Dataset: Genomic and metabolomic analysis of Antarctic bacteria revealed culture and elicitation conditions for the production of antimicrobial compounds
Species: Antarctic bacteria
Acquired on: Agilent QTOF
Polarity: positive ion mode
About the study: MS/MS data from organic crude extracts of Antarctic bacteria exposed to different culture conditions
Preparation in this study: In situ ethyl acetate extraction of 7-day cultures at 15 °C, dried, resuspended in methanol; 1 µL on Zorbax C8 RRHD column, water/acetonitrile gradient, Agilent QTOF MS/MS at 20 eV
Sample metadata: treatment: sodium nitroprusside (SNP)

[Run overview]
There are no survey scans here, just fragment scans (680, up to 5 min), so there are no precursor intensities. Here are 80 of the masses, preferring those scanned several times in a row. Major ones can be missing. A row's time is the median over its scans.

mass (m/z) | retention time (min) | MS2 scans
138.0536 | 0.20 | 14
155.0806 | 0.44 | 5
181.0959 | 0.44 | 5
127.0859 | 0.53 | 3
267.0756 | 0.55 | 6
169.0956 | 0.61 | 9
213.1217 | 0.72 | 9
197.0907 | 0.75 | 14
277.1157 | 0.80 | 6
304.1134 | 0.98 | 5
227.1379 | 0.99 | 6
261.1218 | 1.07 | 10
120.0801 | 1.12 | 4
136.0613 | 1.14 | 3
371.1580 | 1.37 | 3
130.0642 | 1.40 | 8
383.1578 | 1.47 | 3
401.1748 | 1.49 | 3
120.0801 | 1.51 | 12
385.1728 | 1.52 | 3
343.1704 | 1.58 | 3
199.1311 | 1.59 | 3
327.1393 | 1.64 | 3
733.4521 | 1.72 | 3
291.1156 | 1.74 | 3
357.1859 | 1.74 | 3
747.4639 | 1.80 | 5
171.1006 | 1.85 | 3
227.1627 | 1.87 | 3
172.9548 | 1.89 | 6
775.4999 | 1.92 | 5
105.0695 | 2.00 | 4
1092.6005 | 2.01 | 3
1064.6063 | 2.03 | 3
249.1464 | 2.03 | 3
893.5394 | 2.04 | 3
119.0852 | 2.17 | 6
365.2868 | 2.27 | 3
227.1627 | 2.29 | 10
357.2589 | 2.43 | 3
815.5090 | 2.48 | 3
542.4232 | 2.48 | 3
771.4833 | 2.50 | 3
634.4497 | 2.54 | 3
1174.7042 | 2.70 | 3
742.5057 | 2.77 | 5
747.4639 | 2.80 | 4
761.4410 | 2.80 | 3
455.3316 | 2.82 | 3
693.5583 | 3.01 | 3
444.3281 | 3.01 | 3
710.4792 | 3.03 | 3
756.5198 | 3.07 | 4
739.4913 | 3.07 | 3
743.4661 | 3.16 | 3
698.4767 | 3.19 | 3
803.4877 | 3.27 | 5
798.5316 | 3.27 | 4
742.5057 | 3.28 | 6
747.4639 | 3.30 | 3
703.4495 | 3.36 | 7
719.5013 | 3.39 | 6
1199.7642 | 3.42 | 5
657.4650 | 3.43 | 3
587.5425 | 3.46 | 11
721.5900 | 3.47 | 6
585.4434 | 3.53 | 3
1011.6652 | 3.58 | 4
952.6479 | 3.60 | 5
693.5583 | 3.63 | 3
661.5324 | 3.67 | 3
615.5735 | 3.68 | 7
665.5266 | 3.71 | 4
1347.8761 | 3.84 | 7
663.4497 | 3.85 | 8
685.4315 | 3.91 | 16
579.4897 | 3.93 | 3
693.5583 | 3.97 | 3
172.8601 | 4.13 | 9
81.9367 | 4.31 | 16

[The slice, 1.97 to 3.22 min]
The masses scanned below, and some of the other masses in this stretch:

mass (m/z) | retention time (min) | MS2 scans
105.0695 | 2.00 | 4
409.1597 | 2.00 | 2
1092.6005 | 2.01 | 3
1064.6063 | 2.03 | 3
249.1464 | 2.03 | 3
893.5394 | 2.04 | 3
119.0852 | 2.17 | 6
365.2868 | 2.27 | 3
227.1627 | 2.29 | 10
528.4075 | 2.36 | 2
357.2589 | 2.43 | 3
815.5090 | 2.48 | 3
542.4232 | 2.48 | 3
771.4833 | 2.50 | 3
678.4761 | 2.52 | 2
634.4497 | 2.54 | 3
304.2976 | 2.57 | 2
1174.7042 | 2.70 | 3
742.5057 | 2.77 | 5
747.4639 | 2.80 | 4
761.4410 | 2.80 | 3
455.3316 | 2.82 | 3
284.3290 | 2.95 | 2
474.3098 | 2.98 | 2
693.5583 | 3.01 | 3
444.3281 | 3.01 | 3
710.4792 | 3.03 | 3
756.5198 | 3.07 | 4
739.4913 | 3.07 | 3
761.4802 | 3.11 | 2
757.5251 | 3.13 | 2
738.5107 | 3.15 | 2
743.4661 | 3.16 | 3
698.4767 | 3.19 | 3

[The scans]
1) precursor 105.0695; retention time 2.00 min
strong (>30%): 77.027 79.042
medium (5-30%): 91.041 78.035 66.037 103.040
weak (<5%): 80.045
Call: Ion formula C8H9+; adduct and structure open. This scan alone may not settle the call.

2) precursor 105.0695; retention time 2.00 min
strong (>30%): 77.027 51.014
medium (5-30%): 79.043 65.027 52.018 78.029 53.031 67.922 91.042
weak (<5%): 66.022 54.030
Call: Best ion formula, uncertain: C8H9+. This scan alone may not settle the call. Much of the strong signal is not assigned to this ion.

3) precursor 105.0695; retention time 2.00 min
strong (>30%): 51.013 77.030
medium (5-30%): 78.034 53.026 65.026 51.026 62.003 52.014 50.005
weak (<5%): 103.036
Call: Best ion formula, uncertain: C8H9+. Much of the strong signal is not assigned to this ion.

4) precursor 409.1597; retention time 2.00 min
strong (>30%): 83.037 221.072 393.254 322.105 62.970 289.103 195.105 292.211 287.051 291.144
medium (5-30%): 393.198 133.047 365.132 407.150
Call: Best ion formula, uncertain: C22H26NaO6+. This scan alone may not settle the call.

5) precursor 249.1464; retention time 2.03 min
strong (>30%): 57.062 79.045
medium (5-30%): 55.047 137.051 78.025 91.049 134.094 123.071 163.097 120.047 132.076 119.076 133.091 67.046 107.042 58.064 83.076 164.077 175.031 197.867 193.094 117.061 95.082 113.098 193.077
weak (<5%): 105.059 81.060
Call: Ion formula C13H22NaO3+; adduct and structure open. Another ion of the same compound would help confirm this. Much of the strong signal is not assigned to this ion.

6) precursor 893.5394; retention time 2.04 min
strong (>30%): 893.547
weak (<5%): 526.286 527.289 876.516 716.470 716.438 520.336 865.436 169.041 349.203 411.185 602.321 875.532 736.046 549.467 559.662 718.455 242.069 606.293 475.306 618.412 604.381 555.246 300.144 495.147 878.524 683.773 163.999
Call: Precursor loses NH3 to 876.516, H2O to 875.532. Formula: undetermined. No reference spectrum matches.

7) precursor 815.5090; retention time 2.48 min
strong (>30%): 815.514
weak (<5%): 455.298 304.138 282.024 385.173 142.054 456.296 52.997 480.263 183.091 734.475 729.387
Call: [M+Na]+ of C41H76O14; best candidate, uncertain: CCCCCCCCCc1ccc(OCCOCCOCCOCCOCCOCCOCCOCCOCCOCCOCCOCCOCCO)cc1. Another ion of the same compound would help confirm this. (p = 0.58)

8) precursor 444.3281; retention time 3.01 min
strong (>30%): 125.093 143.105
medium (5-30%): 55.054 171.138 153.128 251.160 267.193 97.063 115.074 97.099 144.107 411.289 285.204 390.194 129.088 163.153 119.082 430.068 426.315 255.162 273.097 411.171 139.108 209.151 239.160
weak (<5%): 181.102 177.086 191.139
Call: By mass alone: 97.099 C7H13+, 55.054 C4H7+. Formula: undetermined. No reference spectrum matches.

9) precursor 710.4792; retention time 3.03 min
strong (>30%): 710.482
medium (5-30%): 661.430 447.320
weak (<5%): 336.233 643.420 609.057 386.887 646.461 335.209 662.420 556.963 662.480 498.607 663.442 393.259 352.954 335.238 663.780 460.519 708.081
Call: Precursor loses CH4S to 662.480, CH2O2 + H2O to 646.461. Tentative formulas, best first: C39H68NO10+ 0.13. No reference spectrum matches.

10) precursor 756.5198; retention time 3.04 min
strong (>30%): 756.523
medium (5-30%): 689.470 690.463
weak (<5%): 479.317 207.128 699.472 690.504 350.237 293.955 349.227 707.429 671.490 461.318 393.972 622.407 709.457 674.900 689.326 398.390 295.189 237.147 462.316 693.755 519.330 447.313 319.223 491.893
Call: Best ion formula, uncertain: C41H75NO9P+. This scan alone may not settle the call. (p = 0.66).
Assigned peaks:
  237.147 = C14H21O3+
  295.189 = C17H27O4+
  319.223 = C20H31O3+
  447.313 = C27H43O5+
  461.318 = C28H46O3P+
  622.407 = C31H61NO9P+
  689.470 = C37H70O9P+
  690.463 = C36H69NO9P+
  690.504 = C37H73NO8P+
  756.523 = C41H75NO9P+ (precursor)

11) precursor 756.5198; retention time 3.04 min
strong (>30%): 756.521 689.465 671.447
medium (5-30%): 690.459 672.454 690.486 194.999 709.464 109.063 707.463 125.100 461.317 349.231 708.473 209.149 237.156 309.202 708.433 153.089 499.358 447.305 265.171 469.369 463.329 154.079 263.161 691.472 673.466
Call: Best ion formula, uncertain: C41H75NO9P+. This scan alone may not settle the call. (p = 0.65).
Assigned peaks:
  109.063 = C7H9O+
  263.161 = C16H23O3+
  461.317 = C28H46O3P+
  469.369 = C31H49O3+
  671.447 = C40H64O6P+
  672.454 = C36H67NO8P+
  707.463 = C40H68O8P+
  756.521 = C41H75NO9P+ (precursor)

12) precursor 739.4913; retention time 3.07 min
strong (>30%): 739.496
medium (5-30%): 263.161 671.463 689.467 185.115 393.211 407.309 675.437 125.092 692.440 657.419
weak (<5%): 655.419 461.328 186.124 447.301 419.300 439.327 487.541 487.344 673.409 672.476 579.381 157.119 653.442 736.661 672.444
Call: Best ion formula, uncertain: C41H72O9P+. Another ion of the same compound would help confirm this. (p = 0.56).
Assigned peaks:
  185.115 = C10H17O3+
  263.161 = C16H23O3+
  447.301 = C27H44O3P+
  461.328 = C28H45O5+
  487.344 = C30H47O5+
  579.381 = C33H56O6P+
  671.463 = C37H68O8P+
  675.437 = C39H64O7P+
  739.496 = C41H72O9P+ (precursor)

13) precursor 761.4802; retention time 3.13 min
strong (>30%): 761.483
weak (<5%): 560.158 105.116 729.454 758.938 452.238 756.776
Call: Ion formula C41H70NaO11+; adduct and structure open. Another ion of the same compound would help confirm this.

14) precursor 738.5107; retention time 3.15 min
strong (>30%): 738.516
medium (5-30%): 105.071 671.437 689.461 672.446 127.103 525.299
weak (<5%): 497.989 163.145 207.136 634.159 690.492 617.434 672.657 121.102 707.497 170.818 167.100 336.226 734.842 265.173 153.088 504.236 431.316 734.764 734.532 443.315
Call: Best ion formula, uncertain: C41H72NO10+. Another ion of the same compound would help confirm this. (p = 0.66).
Assigned peaks:
  105.071 = C8H9+
  121.102 = C9H13+
  207.136 = C13H19O2+
  431.316 = C27H43O4+
  525.299 = C28H45O9+
  617.434 = C37H61O7+
  672.446 = C39H62NO8+
  689.461 = C40H65O9+
  690.492 = C40H68NO8+
  738.516 = C41H72NO10+ (precursor)

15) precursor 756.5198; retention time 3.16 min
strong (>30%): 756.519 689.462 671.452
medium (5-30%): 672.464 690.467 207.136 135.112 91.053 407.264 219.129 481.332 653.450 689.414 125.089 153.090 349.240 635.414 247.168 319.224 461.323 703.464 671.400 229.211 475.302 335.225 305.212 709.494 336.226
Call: Best ion formula, uncertain: C41H75NO9P+. This scan alone may not settle the call. (p = 0.63).
Assigned peaks:
  91.053 = C7H7+
  153.090 = C9H13O2+
  207.136 = C13H19O2+
  247.168 = C16H23O2+
  319.224 = C20H31O3+
  336.226 = C16H35NO4P+
  461.323 = C28H45O5+
  653.450 = C37H66O7P+
  672.464 = C36H67NO8P+
  703.464 = C41H68O7P+
  756.519 = C41H75NO9P+ (precursor)

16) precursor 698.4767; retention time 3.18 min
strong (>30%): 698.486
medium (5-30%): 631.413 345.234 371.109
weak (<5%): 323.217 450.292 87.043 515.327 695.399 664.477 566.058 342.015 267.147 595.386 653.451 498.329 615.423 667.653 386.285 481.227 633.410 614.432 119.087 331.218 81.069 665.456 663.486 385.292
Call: Precursor loses CH3NO to 653.451. By mass alone: 87.043 C4H7O2+. Formula: undetermined. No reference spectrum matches.

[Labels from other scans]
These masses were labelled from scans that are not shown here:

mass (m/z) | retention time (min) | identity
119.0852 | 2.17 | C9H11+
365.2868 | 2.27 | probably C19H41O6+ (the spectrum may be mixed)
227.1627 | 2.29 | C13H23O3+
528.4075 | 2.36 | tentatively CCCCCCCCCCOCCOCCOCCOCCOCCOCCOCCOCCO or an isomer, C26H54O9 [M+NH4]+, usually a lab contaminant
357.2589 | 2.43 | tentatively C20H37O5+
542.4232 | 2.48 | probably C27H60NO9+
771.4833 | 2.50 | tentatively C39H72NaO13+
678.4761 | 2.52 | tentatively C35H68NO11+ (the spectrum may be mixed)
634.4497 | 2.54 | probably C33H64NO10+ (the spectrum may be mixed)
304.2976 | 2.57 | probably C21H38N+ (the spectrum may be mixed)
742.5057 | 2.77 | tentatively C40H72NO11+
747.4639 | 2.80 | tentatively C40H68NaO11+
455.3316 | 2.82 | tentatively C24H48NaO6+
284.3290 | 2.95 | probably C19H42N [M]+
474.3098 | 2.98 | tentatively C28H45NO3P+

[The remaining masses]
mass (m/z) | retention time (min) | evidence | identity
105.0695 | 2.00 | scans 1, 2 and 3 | probably C8H9+
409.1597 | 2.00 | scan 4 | tentatively C22H26NaO6+
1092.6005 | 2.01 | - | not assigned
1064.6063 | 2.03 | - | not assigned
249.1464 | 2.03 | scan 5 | probably C13H22NaO3+ (the spectrum may be mixed)
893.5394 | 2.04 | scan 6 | not assigned
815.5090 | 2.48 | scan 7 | tentatively CCCCCCCCCc1ccc(OCCOCCOCCOCCOCCOCCOCCOCCOCCOCCOCCOCCOCCO)cc1, C41H76O14 [M+Na]+, usually a lab contaminant
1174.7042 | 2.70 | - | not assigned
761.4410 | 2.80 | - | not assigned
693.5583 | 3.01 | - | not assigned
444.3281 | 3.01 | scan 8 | not assigned
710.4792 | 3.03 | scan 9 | not assigned
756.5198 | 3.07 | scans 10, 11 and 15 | tentatively C41H75NO9P+
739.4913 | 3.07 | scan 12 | tentatively C41H72O9P+
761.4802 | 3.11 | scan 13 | probably C41H70NaO11+
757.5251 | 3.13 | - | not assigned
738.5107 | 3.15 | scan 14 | tentatively C41H72NO10+
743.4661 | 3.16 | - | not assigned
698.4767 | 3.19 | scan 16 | not assigned